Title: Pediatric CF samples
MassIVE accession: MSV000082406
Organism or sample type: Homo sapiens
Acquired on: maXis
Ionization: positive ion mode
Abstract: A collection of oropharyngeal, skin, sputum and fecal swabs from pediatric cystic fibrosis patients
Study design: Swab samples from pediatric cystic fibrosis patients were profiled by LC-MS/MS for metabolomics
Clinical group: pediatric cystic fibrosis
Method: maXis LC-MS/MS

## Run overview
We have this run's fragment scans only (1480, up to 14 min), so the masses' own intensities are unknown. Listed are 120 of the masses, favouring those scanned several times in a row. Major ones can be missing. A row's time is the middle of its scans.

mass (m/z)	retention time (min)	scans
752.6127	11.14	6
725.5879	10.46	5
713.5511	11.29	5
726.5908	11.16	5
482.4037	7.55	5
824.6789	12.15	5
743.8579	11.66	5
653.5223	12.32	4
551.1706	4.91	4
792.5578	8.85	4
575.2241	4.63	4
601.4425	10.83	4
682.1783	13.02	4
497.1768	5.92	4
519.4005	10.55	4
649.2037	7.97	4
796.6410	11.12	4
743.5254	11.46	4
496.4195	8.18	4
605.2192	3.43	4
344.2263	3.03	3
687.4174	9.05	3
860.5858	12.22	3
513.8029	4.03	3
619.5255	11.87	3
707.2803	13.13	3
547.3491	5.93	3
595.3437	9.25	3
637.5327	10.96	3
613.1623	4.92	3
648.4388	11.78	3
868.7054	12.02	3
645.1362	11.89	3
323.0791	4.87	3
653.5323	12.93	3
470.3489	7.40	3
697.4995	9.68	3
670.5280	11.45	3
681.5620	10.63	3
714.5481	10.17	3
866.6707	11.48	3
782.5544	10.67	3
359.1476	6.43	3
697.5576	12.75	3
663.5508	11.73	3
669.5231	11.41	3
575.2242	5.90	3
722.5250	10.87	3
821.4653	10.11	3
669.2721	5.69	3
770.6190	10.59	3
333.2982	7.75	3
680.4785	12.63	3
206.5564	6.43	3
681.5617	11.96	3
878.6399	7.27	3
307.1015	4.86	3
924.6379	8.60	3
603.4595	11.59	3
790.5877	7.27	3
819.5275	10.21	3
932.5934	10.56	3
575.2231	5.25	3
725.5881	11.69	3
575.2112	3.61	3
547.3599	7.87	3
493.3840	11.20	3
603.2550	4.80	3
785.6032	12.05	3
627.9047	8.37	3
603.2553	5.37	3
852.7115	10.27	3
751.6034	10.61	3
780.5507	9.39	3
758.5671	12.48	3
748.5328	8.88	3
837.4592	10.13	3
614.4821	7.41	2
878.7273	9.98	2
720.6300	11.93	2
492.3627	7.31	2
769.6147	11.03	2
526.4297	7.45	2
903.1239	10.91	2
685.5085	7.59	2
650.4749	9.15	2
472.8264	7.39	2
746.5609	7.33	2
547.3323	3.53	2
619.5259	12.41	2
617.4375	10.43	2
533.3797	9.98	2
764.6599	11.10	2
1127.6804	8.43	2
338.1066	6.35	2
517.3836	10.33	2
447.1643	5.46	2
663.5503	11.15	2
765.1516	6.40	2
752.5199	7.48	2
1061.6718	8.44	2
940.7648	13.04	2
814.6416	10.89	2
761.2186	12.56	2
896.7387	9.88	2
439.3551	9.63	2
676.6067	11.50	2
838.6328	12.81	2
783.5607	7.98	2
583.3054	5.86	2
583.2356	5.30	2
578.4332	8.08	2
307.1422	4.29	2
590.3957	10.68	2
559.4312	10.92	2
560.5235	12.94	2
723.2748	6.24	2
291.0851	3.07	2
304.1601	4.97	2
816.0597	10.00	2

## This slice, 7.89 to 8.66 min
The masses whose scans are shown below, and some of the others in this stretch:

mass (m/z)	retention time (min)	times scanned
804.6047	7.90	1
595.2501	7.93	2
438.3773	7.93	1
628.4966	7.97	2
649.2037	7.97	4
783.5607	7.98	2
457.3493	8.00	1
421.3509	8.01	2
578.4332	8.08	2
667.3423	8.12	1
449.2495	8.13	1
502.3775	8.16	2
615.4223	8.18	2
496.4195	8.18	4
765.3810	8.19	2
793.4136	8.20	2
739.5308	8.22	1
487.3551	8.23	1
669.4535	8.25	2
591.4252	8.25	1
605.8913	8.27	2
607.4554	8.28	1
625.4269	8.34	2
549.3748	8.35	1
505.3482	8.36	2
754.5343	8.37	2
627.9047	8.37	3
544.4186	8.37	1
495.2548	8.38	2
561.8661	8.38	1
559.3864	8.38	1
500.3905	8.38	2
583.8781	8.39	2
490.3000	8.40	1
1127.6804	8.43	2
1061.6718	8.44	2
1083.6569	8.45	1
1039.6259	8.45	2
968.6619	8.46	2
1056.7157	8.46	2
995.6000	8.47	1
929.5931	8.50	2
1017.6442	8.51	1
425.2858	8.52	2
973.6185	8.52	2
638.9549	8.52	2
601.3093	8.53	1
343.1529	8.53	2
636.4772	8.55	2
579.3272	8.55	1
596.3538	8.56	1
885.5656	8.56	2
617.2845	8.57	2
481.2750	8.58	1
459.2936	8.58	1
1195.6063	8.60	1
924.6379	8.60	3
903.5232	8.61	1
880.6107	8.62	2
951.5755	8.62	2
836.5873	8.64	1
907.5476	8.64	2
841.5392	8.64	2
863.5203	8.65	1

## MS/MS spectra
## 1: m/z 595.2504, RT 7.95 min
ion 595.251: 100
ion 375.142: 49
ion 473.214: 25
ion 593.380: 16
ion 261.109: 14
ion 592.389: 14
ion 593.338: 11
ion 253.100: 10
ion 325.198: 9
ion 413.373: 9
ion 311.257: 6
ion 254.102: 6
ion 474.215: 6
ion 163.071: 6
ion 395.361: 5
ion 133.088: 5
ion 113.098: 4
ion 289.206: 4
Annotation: Tentative composition C31H40NaO10+.
Fragment ions: m/z 253.100 C20H13+; m/z 261.109 C13H18NaO4+; m/z 311.257 C19H35O3+; m/z 325.198 C16H30NaO5+; m/z 595.251 C31H40NaO10+ precursor

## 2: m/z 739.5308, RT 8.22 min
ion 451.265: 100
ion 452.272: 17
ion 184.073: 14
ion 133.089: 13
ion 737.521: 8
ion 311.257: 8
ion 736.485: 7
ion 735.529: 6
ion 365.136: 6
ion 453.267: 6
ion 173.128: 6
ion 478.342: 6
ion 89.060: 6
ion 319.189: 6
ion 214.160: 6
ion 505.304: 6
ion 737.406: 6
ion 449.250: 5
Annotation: Small ions: 173.128 C8H17N2O2+, 89.060 C4H9O2+.

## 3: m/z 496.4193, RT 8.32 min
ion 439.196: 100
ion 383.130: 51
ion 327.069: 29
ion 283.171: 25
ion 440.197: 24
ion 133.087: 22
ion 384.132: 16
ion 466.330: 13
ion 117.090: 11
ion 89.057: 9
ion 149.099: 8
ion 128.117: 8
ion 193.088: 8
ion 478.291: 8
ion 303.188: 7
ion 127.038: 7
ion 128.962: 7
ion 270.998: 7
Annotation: Tentative composition C26H58NO7+. Much of the strong signal is not assigned to this ion.

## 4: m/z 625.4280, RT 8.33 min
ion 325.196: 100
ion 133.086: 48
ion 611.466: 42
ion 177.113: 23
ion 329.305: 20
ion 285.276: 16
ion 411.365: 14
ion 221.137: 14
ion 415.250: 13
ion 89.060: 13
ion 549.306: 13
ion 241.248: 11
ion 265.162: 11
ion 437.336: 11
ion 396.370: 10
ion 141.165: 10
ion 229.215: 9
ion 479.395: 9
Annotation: Tentative composition C35H61O9+. This scan alone may not settle the call.

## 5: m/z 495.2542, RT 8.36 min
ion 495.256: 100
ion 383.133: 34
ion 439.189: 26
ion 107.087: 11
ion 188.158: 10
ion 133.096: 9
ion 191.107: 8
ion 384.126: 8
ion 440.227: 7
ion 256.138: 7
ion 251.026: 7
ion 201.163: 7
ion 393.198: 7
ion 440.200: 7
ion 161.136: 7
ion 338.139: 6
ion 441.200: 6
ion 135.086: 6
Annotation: Tentative composition C24H40NaO9+. This ion alone may not settle the call.

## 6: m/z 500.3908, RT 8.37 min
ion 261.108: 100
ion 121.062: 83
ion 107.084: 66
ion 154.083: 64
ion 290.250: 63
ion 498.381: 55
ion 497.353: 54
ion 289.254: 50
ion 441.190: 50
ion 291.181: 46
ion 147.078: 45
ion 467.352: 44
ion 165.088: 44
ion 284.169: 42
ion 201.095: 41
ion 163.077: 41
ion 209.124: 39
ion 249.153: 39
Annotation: Tentative composition C28H54NO6+. This scan alone may not settle the call.

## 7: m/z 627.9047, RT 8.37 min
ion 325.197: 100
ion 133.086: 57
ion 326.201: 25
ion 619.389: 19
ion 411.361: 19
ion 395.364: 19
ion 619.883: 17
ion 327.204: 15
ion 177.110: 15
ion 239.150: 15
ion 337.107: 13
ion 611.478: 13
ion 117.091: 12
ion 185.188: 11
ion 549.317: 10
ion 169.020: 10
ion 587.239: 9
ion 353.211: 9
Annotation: Small ions: 133.086 C6H13O3+, 117.091 C6H13O2+. Often a marker: 133.086 (polyethylene glycol unit); isomers are possible.

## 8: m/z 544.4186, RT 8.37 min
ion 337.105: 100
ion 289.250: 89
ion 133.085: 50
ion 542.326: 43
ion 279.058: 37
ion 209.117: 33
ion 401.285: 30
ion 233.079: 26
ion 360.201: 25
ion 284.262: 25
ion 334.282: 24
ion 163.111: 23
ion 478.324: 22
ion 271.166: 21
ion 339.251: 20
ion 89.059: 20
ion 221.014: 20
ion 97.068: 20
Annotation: Tentative composition C30H58NO7+. Much of the strong signal is not assigned to this ion.

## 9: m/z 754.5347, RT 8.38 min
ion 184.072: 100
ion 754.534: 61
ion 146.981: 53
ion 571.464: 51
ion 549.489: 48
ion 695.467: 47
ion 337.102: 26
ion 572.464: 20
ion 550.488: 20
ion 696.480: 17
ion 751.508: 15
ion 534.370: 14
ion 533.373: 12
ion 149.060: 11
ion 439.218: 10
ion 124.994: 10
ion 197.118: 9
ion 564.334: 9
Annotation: Probably PC 34:4, C42H77NO8P, as [M]+.
Fragment ions: m/z 149.060 C9H9O2+; m/z 184.072 C5H15NO4P+; m/z 533.373 C32H54O4P+; m/z 534.370 C31H53NO4P+; m/z 572.464 C36H62NO4+

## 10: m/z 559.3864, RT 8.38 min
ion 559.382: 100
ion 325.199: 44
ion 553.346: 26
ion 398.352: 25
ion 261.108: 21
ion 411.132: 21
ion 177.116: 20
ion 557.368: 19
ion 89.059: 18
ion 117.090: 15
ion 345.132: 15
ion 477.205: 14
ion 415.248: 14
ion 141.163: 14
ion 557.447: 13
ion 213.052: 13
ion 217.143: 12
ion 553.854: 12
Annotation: Small ions: 141.163 C10H21+, 89.059 C4H9O2+. Often a marker: 89.059 (polyethylene glycol unit); isomers are possible.

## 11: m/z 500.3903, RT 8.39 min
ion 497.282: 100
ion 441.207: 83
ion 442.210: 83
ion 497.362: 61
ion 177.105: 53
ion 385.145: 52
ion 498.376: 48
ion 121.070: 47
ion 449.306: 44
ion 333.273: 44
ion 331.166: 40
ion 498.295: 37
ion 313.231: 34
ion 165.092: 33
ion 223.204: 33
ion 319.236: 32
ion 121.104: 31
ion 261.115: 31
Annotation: Tentative composition C28H54NO6+. This scan alone may not settle the call.

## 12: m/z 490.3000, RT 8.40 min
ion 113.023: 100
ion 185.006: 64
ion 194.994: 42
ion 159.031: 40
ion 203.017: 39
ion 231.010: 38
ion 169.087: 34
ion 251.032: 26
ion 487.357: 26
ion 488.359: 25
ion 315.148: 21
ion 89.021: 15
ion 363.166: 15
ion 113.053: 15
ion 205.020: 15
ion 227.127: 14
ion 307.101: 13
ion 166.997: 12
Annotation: Composition C24H44NO9+; not identified further. This scan alone may not settle the call.

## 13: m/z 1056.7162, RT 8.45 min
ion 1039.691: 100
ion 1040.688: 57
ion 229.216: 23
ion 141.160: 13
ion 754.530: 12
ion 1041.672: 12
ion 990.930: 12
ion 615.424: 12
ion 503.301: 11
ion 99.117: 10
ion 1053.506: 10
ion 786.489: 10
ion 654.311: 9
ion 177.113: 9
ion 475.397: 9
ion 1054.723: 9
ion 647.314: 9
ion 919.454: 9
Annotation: Mass differences fit NH3 to 1039.691. Small ions: 99.117 C7H15+.

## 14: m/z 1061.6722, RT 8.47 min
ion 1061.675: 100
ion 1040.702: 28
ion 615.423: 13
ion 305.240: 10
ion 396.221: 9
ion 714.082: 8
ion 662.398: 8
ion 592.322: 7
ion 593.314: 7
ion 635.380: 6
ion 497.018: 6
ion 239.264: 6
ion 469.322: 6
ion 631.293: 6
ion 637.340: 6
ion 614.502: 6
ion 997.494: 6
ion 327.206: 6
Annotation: No confident match or formula.

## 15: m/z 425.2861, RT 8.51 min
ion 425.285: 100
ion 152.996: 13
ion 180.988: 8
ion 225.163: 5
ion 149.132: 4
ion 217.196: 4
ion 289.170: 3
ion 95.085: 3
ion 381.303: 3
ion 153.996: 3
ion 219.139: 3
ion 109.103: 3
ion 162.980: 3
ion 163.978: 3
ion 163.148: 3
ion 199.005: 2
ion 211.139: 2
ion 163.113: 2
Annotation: Tentative composition C22H42NaO6+. This scan alone may not settle the call.

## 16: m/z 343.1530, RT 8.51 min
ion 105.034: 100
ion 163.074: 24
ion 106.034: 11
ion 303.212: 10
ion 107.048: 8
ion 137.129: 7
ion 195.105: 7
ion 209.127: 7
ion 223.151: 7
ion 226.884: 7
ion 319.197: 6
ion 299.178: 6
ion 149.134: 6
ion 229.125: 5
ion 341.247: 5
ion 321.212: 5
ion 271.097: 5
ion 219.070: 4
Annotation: [M+H]+ of C20H22O5; best candidate, uncertain: Di(propylene glycol) dibenzoate, CC(COCC(C)OC(=O)c1ccccc1)OC(=O)c1ccccc1.

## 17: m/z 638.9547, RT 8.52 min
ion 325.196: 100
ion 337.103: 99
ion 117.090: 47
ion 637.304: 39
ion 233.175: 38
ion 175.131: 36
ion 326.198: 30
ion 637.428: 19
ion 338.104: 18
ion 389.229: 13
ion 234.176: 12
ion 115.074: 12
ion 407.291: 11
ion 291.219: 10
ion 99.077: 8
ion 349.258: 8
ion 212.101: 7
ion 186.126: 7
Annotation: Not annotated.

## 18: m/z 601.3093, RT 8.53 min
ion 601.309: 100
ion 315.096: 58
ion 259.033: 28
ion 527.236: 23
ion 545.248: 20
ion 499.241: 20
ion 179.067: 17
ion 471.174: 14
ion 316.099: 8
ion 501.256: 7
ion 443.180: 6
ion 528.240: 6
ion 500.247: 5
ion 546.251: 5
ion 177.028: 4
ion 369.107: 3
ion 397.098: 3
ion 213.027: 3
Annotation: C28H51NaO10P+; most likely C28H51O10P as [M+Na]+. No structure assigned.
Fragment ions: m/z 177.028 C4H11NaO4P+; m/z 179.067 C8H12NaO3+; m/z 259.033 C8H13NaO6P+; m/z 315.096 C12H21NaO6P+; m/z 369.107 C15H23NaO7P+; m/z 443.180 C19H33NaO8P+; m/z 471.174 C20H33NaO9P+; m/z 499.241 C23H41NaO8P+; m/z 501.256 C23H43NaO8P+; m/z 527.236 C24H41NaO9P+ (loss of C4H10O); m/z 545.248 C24H43NaO10P+ (loss of C4H8); m/z 601.309 C28H51NaO10P+ precursor

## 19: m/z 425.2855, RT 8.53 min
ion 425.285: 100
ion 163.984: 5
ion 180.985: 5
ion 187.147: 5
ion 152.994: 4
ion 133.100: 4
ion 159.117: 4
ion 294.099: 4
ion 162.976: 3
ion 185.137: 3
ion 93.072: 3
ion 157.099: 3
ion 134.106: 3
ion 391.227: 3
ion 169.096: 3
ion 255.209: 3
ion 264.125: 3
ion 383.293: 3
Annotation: Tentative composition C22H42NaO6+. This scan alone may not settle the call.

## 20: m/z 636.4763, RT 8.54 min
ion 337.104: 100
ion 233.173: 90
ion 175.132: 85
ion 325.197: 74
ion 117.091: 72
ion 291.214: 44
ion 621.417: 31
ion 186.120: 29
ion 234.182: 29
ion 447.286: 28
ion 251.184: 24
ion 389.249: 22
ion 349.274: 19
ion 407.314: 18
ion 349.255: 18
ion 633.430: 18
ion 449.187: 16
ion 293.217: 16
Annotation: Small ions: 117.091 C6H13O2+.

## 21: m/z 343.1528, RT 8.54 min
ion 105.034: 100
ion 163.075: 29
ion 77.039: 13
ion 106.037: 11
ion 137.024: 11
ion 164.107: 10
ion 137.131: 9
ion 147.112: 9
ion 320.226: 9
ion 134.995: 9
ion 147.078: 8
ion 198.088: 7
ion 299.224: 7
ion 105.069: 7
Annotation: [M+H]+ of C20H22O5; best candidate, uncertain: Di(propylene glycol) dibenzoate, CC(COCC(C)OC(=O)c1ccccc1)OC(=O)c1ccccc1.
Possible structures for C20H22O5 [M+H]+ (probability): Di(propylene glycol) dibenzoate, CC(COCC(C)OC(=O)c1ccccc1)OC(=O)c1ccccc1 0.57; 2-(2-benzoyloxypropoxy)propyl benzoate, CC(COC(=O)c1ccccc1)OCC(C)OC(=O)c1ccccc1 0.14; 3-(2-benzoyloxypropoxy)propyl benzoate, CC(COCCCOC(=O)c1ccccc1)OC(=O)c1ccccc1 0.12; 3-(3-benzoyloxypropoxy)propyl benzoate, O=C(OCCCOCCCOC(=O)c1ccccc1)c1ccccc1 0.09; other 0.08
Fragment ions: m/z 77.039 C6H5+; m/z 105.034 C7H5O+; m/z 163.075 C10H11O2+

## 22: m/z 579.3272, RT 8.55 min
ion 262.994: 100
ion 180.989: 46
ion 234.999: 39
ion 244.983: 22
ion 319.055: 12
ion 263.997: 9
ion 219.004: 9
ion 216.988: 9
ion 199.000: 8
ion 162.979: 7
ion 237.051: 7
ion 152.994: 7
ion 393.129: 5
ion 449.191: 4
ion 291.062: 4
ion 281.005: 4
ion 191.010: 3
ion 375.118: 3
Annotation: Appears at about the same time as scan 18, and the two masses fit one molecule, C28H51O10P, as [M+Na]+ there and [M+H]+ here. The ion is then C28H52O10P+.
Fragment ions: m/z 152.994 C3H6O5P+; m/z 162.979 C4H4O5P+; m/z 180.989 C4H6O6P+; m/z 199.000 C4H8O7P+; m/z 219.004 C7H8O6P+; m/z 234.999 C7H8O7P+; m/z 237.051 C8H14O6P+; m/z 244.983 C8H6O7P+; m/z 262.994 C8H8O8P+; m/z 393.129 C16H26O9P+; m/z 449.191 C20H34O9P+

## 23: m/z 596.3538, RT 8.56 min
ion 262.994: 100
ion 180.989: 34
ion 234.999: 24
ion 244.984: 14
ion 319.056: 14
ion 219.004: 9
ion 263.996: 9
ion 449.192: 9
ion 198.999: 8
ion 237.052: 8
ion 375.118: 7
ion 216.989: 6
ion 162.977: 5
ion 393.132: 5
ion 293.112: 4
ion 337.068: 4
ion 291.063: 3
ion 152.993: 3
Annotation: Elutes with scan 18, and together they fit one molecule, C28H51O10P, as [M+Na]+ there and [M+NH4]+ here. The ion is then C28H55NO10P+.
Fragment ions: m/z 180.989 C4H6O6P+; m/z 198.999 C4H8O7P+; m/z 216.989 C7H6O6P+; m/z 219.004 C7H8O6P+; m/z 234.999 C7H8O7P+; m/z 237.052 C8H14O6P+; m/z 244.984 C8H6O7P+; m/z 262.994 C8H8O8P+; m/z 319.056 C12H16O8P+

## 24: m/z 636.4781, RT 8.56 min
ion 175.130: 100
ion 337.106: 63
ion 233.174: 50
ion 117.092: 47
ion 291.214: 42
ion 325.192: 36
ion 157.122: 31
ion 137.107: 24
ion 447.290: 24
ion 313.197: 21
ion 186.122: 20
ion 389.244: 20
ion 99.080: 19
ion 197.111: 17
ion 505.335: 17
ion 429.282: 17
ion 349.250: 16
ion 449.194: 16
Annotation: Small ions: 157.122 C9H17O2+, 137.107 C8H13N2+.

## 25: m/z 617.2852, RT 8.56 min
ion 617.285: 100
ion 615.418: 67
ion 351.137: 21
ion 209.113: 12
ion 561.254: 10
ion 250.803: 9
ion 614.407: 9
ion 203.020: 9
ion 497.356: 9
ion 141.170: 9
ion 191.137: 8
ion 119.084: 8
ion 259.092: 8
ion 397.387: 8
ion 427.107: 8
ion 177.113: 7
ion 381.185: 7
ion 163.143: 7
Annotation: Appears at about the same time as scan 18, and the two masses fit one molecule, C28H51O10P, as [M+Na]+ there and [M+K]+ here. From this scan alone: Small ions: 163.143 C7H19N2O2+.

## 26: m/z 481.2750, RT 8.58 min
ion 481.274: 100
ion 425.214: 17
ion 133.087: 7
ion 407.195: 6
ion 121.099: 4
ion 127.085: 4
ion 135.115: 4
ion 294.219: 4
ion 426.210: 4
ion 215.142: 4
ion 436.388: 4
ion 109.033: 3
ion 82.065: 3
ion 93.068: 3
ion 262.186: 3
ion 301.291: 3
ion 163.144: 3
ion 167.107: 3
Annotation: Composition C24H42NaO8+; not identified further. This ion alone may not settle the call.

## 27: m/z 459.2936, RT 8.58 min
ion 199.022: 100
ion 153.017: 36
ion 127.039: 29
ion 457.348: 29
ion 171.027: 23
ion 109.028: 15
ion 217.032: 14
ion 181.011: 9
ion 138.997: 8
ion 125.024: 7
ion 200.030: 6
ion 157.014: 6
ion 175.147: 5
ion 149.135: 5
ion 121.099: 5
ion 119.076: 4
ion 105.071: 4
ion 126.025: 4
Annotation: Tentative composition C24H43O8+. This scan alone may not settle the call.

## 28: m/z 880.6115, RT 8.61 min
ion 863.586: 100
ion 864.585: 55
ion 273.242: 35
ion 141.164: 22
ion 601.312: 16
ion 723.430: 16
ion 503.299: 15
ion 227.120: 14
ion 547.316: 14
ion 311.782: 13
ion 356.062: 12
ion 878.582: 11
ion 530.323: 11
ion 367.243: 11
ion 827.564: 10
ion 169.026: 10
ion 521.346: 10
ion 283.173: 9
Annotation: Mass differences fit NH3 to 863.586. Small ions: 141.164 C10H21+.

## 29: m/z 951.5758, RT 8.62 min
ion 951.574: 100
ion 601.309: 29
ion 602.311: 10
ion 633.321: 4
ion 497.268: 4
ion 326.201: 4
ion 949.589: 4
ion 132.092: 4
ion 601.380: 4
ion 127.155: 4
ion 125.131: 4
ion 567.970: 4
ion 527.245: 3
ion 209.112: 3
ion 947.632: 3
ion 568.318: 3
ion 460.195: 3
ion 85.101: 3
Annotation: Small ions: 85.101 C6H13+.

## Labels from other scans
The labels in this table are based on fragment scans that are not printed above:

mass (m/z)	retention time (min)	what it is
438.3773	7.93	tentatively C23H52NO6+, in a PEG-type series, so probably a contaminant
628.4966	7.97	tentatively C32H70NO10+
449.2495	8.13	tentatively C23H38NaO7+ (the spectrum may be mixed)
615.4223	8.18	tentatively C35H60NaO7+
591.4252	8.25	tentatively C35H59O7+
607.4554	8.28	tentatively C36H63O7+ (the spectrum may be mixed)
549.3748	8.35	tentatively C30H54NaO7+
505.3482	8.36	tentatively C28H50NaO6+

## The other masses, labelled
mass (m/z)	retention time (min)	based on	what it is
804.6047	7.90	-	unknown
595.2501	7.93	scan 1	tentatively C31H40NaO10+
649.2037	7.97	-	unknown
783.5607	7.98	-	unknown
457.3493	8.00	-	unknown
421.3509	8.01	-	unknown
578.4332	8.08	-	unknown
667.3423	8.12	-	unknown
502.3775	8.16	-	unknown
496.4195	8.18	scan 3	tentatively C26H58NO7+ (the spectrum may be mixed)
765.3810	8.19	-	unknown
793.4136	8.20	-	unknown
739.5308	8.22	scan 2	unknown
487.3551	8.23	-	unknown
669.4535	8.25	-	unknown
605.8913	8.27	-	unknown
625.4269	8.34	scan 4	tentatively C35H61O9+
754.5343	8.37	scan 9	likely PC 34:4, C42H77NO8P [M]+
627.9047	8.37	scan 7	unknown
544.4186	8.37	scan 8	tentatively C30H58NO7+ (the spectrum may be mixed)
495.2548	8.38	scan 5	tentatively C24H40NaO9+
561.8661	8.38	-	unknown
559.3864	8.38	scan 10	unknown
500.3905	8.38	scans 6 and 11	tentatively C28H54NO6+
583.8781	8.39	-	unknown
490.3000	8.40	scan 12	probably C24H44NO9+
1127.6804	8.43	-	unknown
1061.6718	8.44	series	likely an ethoxylated polymer, one of a series 44.026 Da apart in neutral mass
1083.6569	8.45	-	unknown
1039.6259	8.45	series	likely an ethoxylated polymer, one of a series 44.026 Da apart in neutral mass
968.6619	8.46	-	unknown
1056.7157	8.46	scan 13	unknown
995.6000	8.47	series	likely an ethoxylated polymer, one of a series 44.026 Da apart in neutral mass
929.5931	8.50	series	likely an ethoxylated polymer, one of a series 44.026 Da apart in neutral mass
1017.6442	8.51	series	likely an ethoxylated polymer, one of a series 44.026 Da apart in neutral mass
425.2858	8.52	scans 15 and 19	tentatively C22H42NaO6+
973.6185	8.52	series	likely an ethoxylated polymer, one of a series 44.026 Da apart in neutral mass
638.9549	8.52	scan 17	unknown
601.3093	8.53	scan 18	probably C28H51O10P [M+Na]+
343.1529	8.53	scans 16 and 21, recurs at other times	tentatively Di(propylene glycol) dibenzoate, C20H22O5 [M+H]+, usually a lab contaminant (perhaps background, or a peak's tail)
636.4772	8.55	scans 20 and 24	unknown
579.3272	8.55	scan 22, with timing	probably [M+H]+ of the molecule that gives 601.3093 (C28H51O10P)
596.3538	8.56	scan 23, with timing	probably [M+NH4]+ of the molecule that gives 601.3093 (C28H51O10P)
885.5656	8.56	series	likely an ethoxylated polymer, one of a series 44.026 Da apart in neutral mass
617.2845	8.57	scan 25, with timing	probably [M+K]+ of the molecule that gives 601.3093 (C28H51O10P)
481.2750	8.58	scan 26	probably C24H42NaO8+
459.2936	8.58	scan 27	tentatively C24H43O8+
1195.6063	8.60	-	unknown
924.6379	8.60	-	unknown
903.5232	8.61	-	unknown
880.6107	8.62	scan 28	unknown
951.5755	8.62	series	likely an ethoxylated polymer, one of a series 44.026 Da apart in neutral mass
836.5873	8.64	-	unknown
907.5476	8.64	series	likely an ethoxylated polymer, one of a series 44.026 Da apart in neutral mass
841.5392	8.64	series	likely an ethoxylated polymer, one of a series 44.026 Da apart in neutral mass
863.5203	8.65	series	likely an ethoxylated polymer, one of a series 44.026 Da apart in neutral mass

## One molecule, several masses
- At 8.53 min, 4 masses probably come from one molecule, C28H51O10P: 601.3093 [M+Na]+, 579.3272 [M+H]+, 596.3538 [M+NH4]+ and 617.2845 [M+K]+.